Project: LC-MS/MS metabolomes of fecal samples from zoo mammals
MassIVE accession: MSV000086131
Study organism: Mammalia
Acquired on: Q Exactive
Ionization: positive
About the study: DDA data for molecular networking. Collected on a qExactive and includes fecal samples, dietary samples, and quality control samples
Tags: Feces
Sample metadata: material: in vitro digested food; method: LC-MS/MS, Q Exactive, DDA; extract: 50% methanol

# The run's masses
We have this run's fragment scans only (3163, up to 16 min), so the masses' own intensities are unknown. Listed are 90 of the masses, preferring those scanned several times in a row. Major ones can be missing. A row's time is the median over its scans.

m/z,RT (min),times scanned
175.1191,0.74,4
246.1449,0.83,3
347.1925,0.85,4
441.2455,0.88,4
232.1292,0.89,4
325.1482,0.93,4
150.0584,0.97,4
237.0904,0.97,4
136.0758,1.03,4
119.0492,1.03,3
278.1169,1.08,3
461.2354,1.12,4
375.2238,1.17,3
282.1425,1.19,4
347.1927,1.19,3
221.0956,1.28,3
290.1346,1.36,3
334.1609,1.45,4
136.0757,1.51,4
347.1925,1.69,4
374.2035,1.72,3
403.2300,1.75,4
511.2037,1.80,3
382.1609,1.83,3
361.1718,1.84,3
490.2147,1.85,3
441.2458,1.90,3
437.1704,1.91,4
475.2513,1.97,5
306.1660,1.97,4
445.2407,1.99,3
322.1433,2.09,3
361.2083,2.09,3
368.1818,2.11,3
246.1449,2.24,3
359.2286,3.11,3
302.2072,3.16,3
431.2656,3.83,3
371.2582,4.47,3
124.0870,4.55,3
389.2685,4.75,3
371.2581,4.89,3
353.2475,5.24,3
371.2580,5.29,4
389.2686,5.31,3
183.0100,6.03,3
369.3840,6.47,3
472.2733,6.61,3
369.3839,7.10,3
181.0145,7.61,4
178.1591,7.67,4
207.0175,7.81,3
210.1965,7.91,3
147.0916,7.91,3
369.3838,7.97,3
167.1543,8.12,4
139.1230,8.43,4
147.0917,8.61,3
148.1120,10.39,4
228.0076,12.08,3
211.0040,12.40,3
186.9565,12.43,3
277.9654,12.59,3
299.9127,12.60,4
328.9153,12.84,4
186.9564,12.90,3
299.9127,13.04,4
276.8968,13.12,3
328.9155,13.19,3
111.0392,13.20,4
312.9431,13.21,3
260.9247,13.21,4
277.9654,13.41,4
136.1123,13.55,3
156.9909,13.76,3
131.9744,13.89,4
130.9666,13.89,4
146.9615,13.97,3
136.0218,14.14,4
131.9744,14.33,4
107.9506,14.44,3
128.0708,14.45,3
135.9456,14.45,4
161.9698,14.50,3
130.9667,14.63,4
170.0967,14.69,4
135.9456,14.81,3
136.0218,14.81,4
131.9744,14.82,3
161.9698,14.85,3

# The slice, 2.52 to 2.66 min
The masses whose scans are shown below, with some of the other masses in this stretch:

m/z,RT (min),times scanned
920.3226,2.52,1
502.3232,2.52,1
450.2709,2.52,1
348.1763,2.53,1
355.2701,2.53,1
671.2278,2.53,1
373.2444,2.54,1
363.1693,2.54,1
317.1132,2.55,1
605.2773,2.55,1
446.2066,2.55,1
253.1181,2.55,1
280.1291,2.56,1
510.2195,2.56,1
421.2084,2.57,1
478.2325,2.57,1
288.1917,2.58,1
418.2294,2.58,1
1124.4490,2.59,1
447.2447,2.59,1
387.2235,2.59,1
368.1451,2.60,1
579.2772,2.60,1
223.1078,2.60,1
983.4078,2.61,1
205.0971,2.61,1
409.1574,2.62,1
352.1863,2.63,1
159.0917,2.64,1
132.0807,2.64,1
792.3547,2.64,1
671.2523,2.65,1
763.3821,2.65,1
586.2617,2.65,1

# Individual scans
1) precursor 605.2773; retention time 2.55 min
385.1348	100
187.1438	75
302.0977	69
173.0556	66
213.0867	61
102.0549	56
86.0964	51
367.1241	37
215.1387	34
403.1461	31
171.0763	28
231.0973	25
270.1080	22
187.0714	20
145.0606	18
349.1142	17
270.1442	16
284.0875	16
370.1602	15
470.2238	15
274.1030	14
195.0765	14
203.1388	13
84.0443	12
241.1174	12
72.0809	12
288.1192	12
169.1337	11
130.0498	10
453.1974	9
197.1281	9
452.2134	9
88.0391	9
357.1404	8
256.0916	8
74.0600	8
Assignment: Likely formula C24H40N6O12 ([M+H]+, ion C24H41N6O12+). Estimated probability 0.98.
Assigned peaks:
- 72.0809 C4H10N+
- 74.0600 C3H8NO+
- 84.0443 C4H6NO+
- 86.0964 C5H12N+
- 88.0391 C3H6NO2+
- 102.0549 C4H8NO2+
- 130.0498 C5H8NO3+
- 145.0606 C5H9N2O3+
- 169.1337 C9H17N2O+
- 171.0763 C7H11N2O3+
- 173.0556 C6H9N2O4+
- 187.0714 C7H11N2O4+
- 187.1438 C9H19N2O2+
- 195.0765 C9H11N2O3+
- 197.1281 C10H17N2O2+
- 203.1388 C9H19N2O3+
- 213.0867 C9H13N2O4+
- 215.1387 C10H19N2O3+
- 231.0973 C9H15N2O5+
- 241.1174 C11H17N2O4+
- 270.1080 C11H16N3O5+
- 270.1442 C12H20N3O4+
- 274.1030 C10H16N3O6+
- 284.0875 C11H14N3O6+
- 288.1192 C11H18N3O6+
- 302.0977 C11H16N3O7+
- 357.1404 C14H21N4O7+
- 370.1602 C16H24N3O7+
- 403.1461 C15H23N4O9+

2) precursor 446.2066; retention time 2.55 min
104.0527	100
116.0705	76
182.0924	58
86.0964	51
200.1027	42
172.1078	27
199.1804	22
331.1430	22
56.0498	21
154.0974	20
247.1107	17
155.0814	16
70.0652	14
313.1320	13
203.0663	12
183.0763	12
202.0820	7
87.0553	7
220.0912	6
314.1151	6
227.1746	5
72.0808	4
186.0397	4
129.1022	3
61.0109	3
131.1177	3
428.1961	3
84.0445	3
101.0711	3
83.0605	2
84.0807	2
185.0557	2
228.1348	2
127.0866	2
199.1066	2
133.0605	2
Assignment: Best ion formula, uncertain: C18H32N5O6S+. Estimated probability 0.80.
Assigned peaks:
- 56.0498 C3H6N+
- 70.0652 C4H8N+
- 72.0808 C4H10N+
- 86.0964 C5H12N+
- 87.0553 C3H7N2O+
- 104.0527 C4H10NS+
- 116.0705 C5H10NO2+
- 154.0974 C7H12N3O+
- 155.0814 C7H11N2O2+
- 172.1078 C7H14N3O2+
- 182.0924 C8H12N3O2+
- 183.0763 C8H11N2O3+
- 199.1804 C11H23N2O+
- 200.1027 C8H14N3O3+
- 202.0820 C7H12N3O4+
- 203.0663 C7H11N2O5+
- 227.1746 C12H23N2O2+
- 247.1107 C10H19N2O3S+
- 313.1320 C13H21N4O3S+
- 331.1430 C13H23N4O4S+

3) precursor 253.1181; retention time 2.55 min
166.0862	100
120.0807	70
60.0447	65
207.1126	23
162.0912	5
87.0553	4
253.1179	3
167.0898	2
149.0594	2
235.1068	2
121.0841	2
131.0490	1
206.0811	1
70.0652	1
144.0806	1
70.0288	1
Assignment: Neutral formula C12H16N2O4 ([M+H]+); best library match Ser-phe, SMILES NC(CO)C(=O)NC(Cc1ccccc1)C(=O)O. Regioisomers cannot be ruled out by MS2.
Assigned peaks:
- 60.0447 C2H6NO+
- 70.0652 C4H8N+
- 87.0553 C3H7N2O+
- 120.0807 C8H10N+ phenylalanine immonium
- 131.0490 C9H7O+
- 144.0806 C10H10N+
- 149.0594 C9H9O2+ (piece *C(Cc1ccccc1)C(=O)O)
- 162.0912 C10H12NO+ (loss of C2H5NO3)
- 166.0862 C9H12NO2+ (piece *NC(Cc1ccccc1)C(=O)O)
- 207.1126 C11H15N2O2+ (loss of CH2O2)
- 235.1068 C12H15N2O3+ (loss of H2O)
- 253.1179 C12H17N2O4+ (precursor)

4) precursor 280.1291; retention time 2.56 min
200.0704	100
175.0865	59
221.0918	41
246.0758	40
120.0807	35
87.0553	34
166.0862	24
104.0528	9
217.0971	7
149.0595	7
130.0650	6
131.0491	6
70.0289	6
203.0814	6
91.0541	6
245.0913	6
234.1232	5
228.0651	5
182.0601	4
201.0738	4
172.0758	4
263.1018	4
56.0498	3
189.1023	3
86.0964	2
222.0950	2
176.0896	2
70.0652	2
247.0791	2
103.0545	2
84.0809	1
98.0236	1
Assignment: [M+H]+ of asparaginyl-phenylalanine (C13H17N3O4); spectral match. NC(=O)CC(N)C(=O)NC(Cc1ccccc1)C(=O)O.
Assigned peaks:
- 70.0289 C3H4NO+
- 70.0652 C4H8N+
- 84.0809 C5H10N+
- 86.0964 C5H12N+
- 87.0553 C3H7N2O+
- 91.0541 C7H7+ benzyl/tropylium
- 103.0545 C8H7+
- 120.0807 C8H10N+ phenylalanine immonium
- 130.0650 C9H8N+
- 131.0491 C9H7O+
- 149.0595 C9H9O2+ (piece *C(Cc1ccccc1)C(=O)O)
- 166.0862 C9H12NO2+ (piece *NC(Cc1ccccc1)C(=O)O)
- 172.0758 C11H10NO+
- 175.0865 C10H11N2O+
- 182.0601 C12H8NO+
- 189.1023 C11H13N2O+ (loss of C2H5NO3)
- 200.0704 C12H10NO2+
- 203.0814 C11H11N2O2+ (loss of C2H7NO2)
- 217.0971 C12H13N2O2+ (loss of CH5NO2)
- 221.0918 C11H13N2O3+ (piece *C(N)C(=O)NC(Cc1ccccc1)C(=O)O)
- 234.1232 C12H16N3O2+ (loss of CH2O2)
- 245.0913 C13H13N2O3+ (loss of H2O + NH3)
- 263.1018 C13H15N2O4+ (loss of NH3)

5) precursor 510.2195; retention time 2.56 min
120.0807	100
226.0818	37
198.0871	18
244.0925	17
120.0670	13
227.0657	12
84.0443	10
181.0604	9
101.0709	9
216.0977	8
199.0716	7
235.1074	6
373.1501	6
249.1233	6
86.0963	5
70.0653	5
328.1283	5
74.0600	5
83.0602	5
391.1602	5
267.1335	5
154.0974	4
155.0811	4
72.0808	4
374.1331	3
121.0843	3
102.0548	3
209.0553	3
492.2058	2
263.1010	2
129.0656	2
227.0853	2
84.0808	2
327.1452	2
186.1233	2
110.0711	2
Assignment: Likely formula C22H31N5O9 ([M+H]+, ion C22H32N5O9+). Estimated probability 0.99.
Assigned peaks:
- 70.0653 C4H8N+
- 74.0600 C3H8NO+
- 83.0602 C4H7N2+
- 84.0443 C4H6NO+
- 86.0963 C5H12N+
- 101.0709 C4H9N2O+
- 120.0807 C8H10N+
- 181.0604 C8H9N2O3+
- 198.0871 C8H12N3O3+
- 199.0716 C8H11N2O4+
- 216.0977 C8H14N3O4+
- 226.0818 C9H12N3O4+
- 227.0657 C9H11N2O5+
- 235.1074 C12H15N2O3+
- 244.0925 C9H14N3O5+
- 249.1233 C13H17N2O3+
- 267.1335 C13H19N2O4+
- 328.1283 C17H18N3O4+
- 391.1602 C18H23N4O6+
Candidates for C22H31N5O9 [M+H]+, with the chance of each:
- CC(O)C(NC(=O)C(Cc1ccccc1)NC(=O)C(CC(=O)O)NC(=O)C(N)CCC(N)=O)C(=O)O (in silico) (19%)
- something else (81%)

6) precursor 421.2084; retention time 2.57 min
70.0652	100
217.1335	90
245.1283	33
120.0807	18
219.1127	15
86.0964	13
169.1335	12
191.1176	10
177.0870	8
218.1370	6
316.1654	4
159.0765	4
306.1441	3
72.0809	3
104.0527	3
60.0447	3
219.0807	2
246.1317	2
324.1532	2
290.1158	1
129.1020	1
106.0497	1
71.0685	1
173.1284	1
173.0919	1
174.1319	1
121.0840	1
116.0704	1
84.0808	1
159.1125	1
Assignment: Likely formula C20H28N4O6 ([M+H]+, ion C20H29N4O6+). Estimated probability 0.86.
Assigned peaks:
- 70.0652 C4H8N+
- 86.0964 C5H12N+
- 120.0807 C8H10N+
- 159.0765 C6H11N2O3+
- 169.1335 C9H17N2O+
- 177.0870 C6H13N2O4+
- 191.1176 C11H15N2O+
- 217.1335 C13H17N2O+
- 219.1127 C12H15N2O2+
- 245.1283 C14H17N2O2+
- 316.1654 C17H22N3O3+

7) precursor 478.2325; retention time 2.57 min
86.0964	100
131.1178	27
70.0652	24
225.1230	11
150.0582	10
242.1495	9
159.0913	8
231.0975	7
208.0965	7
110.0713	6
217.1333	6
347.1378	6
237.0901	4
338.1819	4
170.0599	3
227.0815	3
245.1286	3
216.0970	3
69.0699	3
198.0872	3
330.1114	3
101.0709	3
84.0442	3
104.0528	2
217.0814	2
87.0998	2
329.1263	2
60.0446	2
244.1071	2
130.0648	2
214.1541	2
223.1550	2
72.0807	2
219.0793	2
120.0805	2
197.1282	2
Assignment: Likely formula C19H35N5O7S ([M+H]+, ion C19H36N5O7S+). Estimated probability 0.89. Class: Polypeptides. A better scan would help confirm this.
Assigned peaks:
- 70.0652 C4H8N+
- 86.0964 C5H12N+
- 110.0713 C5H8N3+
- 131.1178 C6H15N2O+
- 150.0582 C5H12NO2S+
- 159.0913 C10H11N2+
- 208.0965 C11H14NO3+
- 217.1333 C13H17N2O+
- 225.1230 C11H17N2O3+
- 231.0975 C9H15N2O5+
- 242.1495 C11H20N3O3+
- 347.1378 C13H23N4O5S+

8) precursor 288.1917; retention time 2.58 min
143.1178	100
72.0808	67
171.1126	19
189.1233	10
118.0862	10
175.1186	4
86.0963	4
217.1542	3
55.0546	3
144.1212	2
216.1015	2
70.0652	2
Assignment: Likely Ala-Val-Val, CC(N)C(=O)NC(C(=O)NC(C(=O)O)C(C)C)C(C)C or a close isomer (C13H25N3O4, [M+H]+). Estimated probability 0.70.
Assigned peaks:
- 72.0808 C4H10N+
- 118.0862 C5H12NO2+
- 143.1178 C7H15N2O+
- 171.1126 C8H15N2O2+
- 189.1233 C8H17N2O3+ (loss of C5H9NO)

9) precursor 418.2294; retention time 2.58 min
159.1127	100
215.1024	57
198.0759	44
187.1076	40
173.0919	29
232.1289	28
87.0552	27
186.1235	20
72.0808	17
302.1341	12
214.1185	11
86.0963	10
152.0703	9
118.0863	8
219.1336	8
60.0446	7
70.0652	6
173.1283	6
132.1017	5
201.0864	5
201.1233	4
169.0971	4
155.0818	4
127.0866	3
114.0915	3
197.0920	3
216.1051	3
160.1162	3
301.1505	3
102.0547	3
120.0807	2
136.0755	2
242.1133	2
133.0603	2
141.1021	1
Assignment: Best ion formula, uncertain: C17H32N5O7+. Estimated probability 0.80.
Assigned peaks:
- 60.0446 C2H6NO+
- 70.0652 C4H8N+
- 72.0808 C4H10N+
- 86.0963 C5H12N+
- 87.0552 C3H7N2O+
- 118.0863 C5H12NO2+
- 132.1017 C6H14NO2+
- 152.0703 C8H10NO2+
- 159.1127 C7H15N2O2+
- 173.0919 C7H13N2O3+
- 173.1283 C8H17N2O2+
- 186.1235 C8H16N3O2+
- 187.1076 C8H15N2O3+
- 198.0759 C9H12NO4+
- 201.0864 C8H13N2O4+
- 201.1233 C9H17N2O3+
- 214.1185 C9H16N3O3+
- 215.1024 C9H15N2O4+
- 219.1336 C9H19N2O4+
- 232.1289 C9H18N3O4+
- 302.1341 C12H20N3O6+
Candidates for C17H31N5O7 [M+H]+, with the chance of each:
- CC(C)C(NC(=O)CNC(=O)CNC(=O)C(NC(=O)C(N)CO)C(C)C)C(=O)O (in silico) (5%)
- CC(C)C(NC(=O)C(CC(N)=O)NC(=O)C(NC(=O)C(N)CO)C(C)C)C(=O)O (in silico) (3%)
- CC(C)C(NC(=O)C(N)CO)C(=O)NC(C(=O)NC(CC(N)=O)C(=O)O)C(C)C (in silico) (3%)
- something else (89%)

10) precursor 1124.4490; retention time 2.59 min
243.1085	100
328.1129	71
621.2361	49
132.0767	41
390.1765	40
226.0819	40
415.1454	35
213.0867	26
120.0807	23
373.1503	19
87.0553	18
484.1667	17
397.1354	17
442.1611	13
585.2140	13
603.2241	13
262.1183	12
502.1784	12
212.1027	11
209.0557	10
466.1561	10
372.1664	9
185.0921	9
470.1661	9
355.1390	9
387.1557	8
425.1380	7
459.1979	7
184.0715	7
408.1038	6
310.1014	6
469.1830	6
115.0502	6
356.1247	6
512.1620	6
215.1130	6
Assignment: Best ion formula, uncertain: C50H74N7O18S2+. Another ion of the same compound would help confirm this. Estimated probability 0.68.
Assigned peaks:
- 87.0553 C3H7N2O+
- 115.0502 C4H7N2O2+
- 120.0807 C8H10N+
- 132.0767 C4H10N3O2+
- 184.0715 C7H10N3O3+
- 185.0921 C8H13N2O3+
- 209.0557 C9H9N2O4+
- 212.1027 C9H14N3O3+
- 213.0867 C9H13N2O4+
- 215.1130 C8H15N4O3+
- 226.0819 C9H12N3O4+
- 243.1085 C9H15N4O4+
- 262.1183 C13H16N3O3+
- 310.1014 C17H16N3OS+

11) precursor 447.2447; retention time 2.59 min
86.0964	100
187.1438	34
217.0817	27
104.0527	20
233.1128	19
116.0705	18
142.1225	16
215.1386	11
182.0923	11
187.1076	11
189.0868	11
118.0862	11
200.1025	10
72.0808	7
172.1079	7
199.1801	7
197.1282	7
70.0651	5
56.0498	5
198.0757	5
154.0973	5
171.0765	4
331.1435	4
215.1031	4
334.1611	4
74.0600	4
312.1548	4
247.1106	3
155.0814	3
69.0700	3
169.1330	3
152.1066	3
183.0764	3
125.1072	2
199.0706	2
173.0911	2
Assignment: Likely formula C19H34N4O8 ([M+H]+, ion C19H35N4O8+). Estimated probability 0.95.
Assigned peaks:
- 56.0498 C3H6N+
- 70.0651 C4H8N+
- 72.0808 C4H10N+
- 74.0600 C3H8NO+
- 86.0964 C5H12N+
- 116.0705 C5H10NO2+
- 118.0862 C5H12NO2+
- 142.1225 C8H16NO+
- 154.0973 C7H12N3O+
- 171.0765 C7H11N2O3+
- 172.1079 C7H14N3O2+
- 182.0923 C8H12N3O2+
- 187.1076 C8H15N2O3+
- 187.1438 C9H19N2O2+
- 189.0868 C7H13N2O4+
- 197.1282 C10H17N2O2+
- 198.0757 C9H12NO4+
- 199.1801 C11H23N2O+
- 200.1025 C8H14N3O3+
- 215.1031 C9H15N2O4+
- 215.1386 C10H19N2O3+
- 217.0817 C8H13N2O5+
- 233.1128 C9H17N2O5+
- 334.1611 C13H24N3O7+
Candidates for C19H34N4O8 [M+H]+, with the chance of each:
- CC(C)CC(N)C(=O)NC(C(=O)NC(CC(=O)O)C(=O)NC(C(=O)O)C(C)C)C(C)O (in silico) (7%)
- CCC(C)C(N)C(=O)NC(C(=O)NC(CC(=O)O)C(=O)NC(C(=O)O)C(C)C)C(C)O (in silico) (3%)
- something else (90%)

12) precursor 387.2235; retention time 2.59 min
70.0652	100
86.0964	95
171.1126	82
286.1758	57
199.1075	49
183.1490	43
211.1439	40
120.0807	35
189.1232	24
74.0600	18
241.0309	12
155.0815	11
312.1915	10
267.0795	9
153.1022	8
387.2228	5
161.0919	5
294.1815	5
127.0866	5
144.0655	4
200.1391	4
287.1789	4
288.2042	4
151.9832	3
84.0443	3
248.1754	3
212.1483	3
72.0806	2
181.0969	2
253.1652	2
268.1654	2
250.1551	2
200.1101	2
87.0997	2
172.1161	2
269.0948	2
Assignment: Likely formula C17H30N4O6 ([M+H]+, ion C17H31N4O6+). Estimated probability 0.93.
Assigned peaks:
- 70.0652 C4H8N+
- 74.0600 C3H8NO+
- 86.0964 C5H12N+
- 120.0807 C8H10N+
- 127.0866 C6H11N2O+
- 144.0655 C6H10NO3+
- 153.1022 C8H13N2O+
- 155.0815 C7H11N2O2+
- 161.0919 C6H13N2O3+
- 171.1126 C8H15N2O2+
- 183.1490 C10H19N2O+
- 189.1232 C8H17N2O3+
- 199.1075 C9H15N2O3+
- 211.1439 C11H19N2O2+
- 286.1758 C13H24N3O4+
- 294.1815 C15H24N3O3+ (loss of C2H7NO3)
- 312.1915 C15H26N3O4+ (loss of C2H5NO2)
- 387.2228 C17H31N4O6+ (precursor)

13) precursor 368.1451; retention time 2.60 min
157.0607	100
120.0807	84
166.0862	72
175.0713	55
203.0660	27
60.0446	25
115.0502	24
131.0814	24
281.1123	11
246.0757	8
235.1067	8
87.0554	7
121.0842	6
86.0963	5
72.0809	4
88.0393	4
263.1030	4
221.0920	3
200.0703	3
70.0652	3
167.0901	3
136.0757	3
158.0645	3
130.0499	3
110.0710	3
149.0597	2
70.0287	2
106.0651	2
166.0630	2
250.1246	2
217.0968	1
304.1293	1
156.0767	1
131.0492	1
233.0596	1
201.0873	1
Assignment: Likely Ser-Asp-Phe, NC(CO)C(=O)NC(CC(=O)O)C(=O)NC(Cc1ccccc1)C(=O)O or a close isomer (C16H21N3O7, [M+H]+). Estimated probability 0.71.
Assigned peaks:
- 60.0446 C2H6NO+
- 72.0809 C4H10N+
- 86.0963 C5H12N+
- 87.0554 C3H7N2O+
- 88.0393 C3H6NO2+
- 115.0502 C4H7N2O2+
- 120.0807 C8H10N+
- 131.0814 C5H11N2O2+
- 157.0607 C6H9N2O3+
- 166.0862 C9H12NO2+
- 175.0713 C6H11N2O4+
- 203.0660 C7H11N2O5+
- 235.1067 C12H15N2O3+
- 246.0757 C13H12NO4+
- 281.1123 C13H17N2O5+ (loss of C3H5NO2)

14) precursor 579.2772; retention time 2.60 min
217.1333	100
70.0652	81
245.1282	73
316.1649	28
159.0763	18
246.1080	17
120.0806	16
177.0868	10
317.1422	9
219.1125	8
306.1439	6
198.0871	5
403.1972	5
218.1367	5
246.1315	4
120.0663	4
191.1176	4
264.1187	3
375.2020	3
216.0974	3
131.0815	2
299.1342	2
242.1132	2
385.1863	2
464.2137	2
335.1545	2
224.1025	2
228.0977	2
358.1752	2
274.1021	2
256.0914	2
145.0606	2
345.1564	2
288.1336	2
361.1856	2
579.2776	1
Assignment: Likely formula C26H38N6O9 ([M+H]+, ion C26H39N6O9+). Estimated probability 0.79.
Assigned peaks:
- 70.0652 C4H8N+
- 120.0806 C8H10N+
- 159.0763 C6H11N2O3+
- 177.0868 C6H13N2O4+
- 198.0871 C8H12N3O3+
- 217.1333 C13H17N2O+
- 219.1125 C12H15N2O2+
- 245.1282 C14H17N2O2+
- 246.1080 C9H16N3O5+
- 306.1439 C15H20N3O4+
- 316.1649 C17H22N3O3+
- 317.1422 C7H21N6O8+
- 579.2776 C26H39N6O9+ (precursor)
Candidates for C26H38N6O9 [M+H]+, with the chance of each:
- CC(O)C(NC(=O)CNC(=O)C(NC(=O)CNC(=O)C(Cc1ccccc1)NC(=O)C1CCCN1)C(C)O)C(=O)O (in silico) (9%)
- CC(O)C(NC(=O)C(NC(=O)CNC(=O)CNC(=O)C1CCCN1C(=O)C(N)Cc1ccccc1)C(C)O)C(=O)O (in silico) (3%)
- CC(O)C(N)C(=O)NC(CC(N)=O)C(=O)N1CCCC1C(=O)NC(Cc1ccccc1)C(=O)NC(C(=O)O)C(C)O (in silico) (3%)
- something else (85%)

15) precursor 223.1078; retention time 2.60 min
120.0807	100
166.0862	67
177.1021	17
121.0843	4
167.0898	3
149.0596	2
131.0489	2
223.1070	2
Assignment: Putatively Glycyl-L-phenylalanine (C11H14N2O3, [M+H]+): NCC(=O)NC(Cc1ccccc1)C(=O)O.
Assigned peaks:
- 120.0807 C8H10N+ phenylalanine immonium
- 131.0489 C9H7O+ (loss of C2H8N2O2)
- 149.0596 C9H9O2+ (piece *C(Cc1ccccc1)C(=O)O)
- 166.0862 C9H12NO2+ (piece *NC(Cc1ccccc1)C(=O)O)
- 177.1021 C10H13N2O+ (loss of CH2O2)
- 223.1070 C11H15N2O3+ (precursor)

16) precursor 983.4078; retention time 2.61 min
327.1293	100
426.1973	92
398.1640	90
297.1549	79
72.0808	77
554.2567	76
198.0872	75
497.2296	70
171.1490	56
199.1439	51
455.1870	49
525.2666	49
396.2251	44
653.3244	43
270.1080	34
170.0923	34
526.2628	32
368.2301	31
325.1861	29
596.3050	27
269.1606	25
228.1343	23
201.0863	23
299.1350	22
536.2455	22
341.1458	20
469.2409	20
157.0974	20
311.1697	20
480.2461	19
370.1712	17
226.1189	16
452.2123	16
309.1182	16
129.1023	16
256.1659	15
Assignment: Low-mass fragments fit 171.1490 C9H19N2O+, 170.0923 C7H12N3O2+, 157.0974 C7H13N2O2+, 129.1023 C6H13N2O+, 72.0808 C4H10N+. Formula: undetermined. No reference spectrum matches.

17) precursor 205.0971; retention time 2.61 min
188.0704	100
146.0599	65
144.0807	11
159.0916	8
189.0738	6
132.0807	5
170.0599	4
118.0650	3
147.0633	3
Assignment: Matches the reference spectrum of Tryptophan. Formula C11H12N2O2, ion [M+H]+, structure NC(Cc1c[nH]c2ccccc12)C(=O)O. Ambiguous: O=C(O)CNCc1c[nH]c2ccccc12 fits too.
Assigned peaks:
- 118.0650 C8H8N+ (loss of C3H5NO2)
- 132.0807 C9H10N+ (loss of C2H3NO2)
- 144.0807 C10H10N+ (loss of CH3NO2)
- 146.0599 C9H8NO+ (loss of C2H5NO)
- 159.0916 C10H11N2+ (loss of CH2O2)
- 170.0599 C11H8NO+ (loss of H2O + NH3)
- 188.0704 C11H10NO2+ (loss of NH3)

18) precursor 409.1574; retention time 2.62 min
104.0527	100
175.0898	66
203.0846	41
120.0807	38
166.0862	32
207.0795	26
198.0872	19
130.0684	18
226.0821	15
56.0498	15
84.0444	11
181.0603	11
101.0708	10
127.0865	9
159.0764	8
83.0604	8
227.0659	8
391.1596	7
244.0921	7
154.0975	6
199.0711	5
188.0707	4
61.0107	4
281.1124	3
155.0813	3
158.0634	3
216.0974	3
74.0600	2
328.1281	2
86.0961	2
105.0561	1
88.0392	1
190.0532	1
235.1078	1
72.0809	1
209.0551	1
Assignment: Likely formula C15H28N4O5S2 ([M+H]+, ion C15H29N4O5S2+). Estimated probability 0.78.
Assigned peaks:
- 56.0498 C3H6N+
- 61.0107 C2H5S+
- 83.0604 C4H7N2+
- 84.0444 C4H6NO+
- 101.0708 C4H9N2O+
- 104.0527 C4H10NS+
- 120.0807 C8H10N+
- 127.0865 C6H11N2O+
- 130.0684 C6H12NS+
- 154.0975 C7H12N3O+
- 159.0764 C6H11N2O3+
- 166.0862 C9H12NO2+
- 175.0898 C7H15N2OS+
- 181.0603 C8H9N2O3+
- 188.0707 C11H10NO2+
- 198.0872 C8H12N3O3+
- 199.0711 C8H11N2O4+
- 203.0846 C8H15N2O2S+
- 226.0821 C9H12N3O4+
- 227.0659 C9H11N2O5+
- 244.0921 C9H14N3O5+

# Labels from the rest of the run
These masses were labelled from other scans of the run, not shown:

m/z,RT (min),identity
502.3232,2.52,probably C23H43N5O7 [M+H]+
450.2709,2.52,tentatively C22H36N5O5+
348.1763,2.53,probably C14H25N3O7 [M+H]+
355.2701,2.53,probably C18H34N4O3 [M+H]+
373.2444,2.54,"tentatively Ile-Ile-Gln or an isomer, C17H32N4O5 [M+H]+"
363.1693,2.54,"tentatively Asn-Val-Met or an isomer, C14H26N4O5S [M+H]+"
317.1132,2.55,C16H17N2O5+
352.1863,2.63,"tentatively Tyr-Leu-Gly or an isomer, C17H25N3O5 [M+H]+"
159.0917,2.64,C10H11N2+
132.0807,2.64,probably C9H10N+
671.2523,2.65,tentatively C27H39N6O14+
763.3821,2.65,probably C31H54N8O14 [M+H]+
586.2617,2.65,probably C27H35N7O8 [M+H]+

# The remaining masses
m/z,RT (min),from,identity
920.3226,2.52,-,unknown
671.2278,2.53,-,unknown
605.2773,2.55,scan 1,probably C24H40N6O12 [M+H]+
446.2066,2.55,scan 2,tentatively C18H32N5O6S+
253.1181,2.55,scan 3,"putatively Ser-phe, C12H16N2O4 [M+H]+"
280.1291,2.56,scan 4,"putatively asparaginyl-phenylalanine, C13H17N3O4 [M+H]+"
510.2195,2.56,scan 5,probably C22H31N5O9 [M+H]+
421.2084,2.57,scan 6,probably C20H28N4O6 [M+H]+
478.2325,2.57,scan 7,probably C19H35N5O7S [M+H]+
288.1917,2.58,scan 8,"likely Ala-Val-Val or an isomer, C13H25N3O4 [M+H]+"
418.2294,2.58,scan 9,tentatively C17H32N5O7+
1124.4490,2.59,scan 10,tentatively C50H74N7O18S2+
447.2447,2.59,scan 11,probably C19H34N4O8 [M+H]+
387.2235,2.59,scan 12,probably C17H30N4O6 [M+H]+
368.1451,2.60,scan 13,"likely Ser-Asp-Phe or an isomer, C16H21N3O7 [M+H]+"
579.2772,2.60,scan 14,probably C26H38N6O9 [M+H]+
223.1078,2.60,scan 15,"putatively Glycyl-L-phenylalanine, C11H14N2O3 [M+H]+"
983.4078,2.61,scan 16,unknown
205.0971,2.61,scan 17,"putatively Tryptophan or an isomer, C11H12N2O2 [M+H]+"
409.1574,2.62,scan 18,probably C15H28N4O5S2 [M+H]+
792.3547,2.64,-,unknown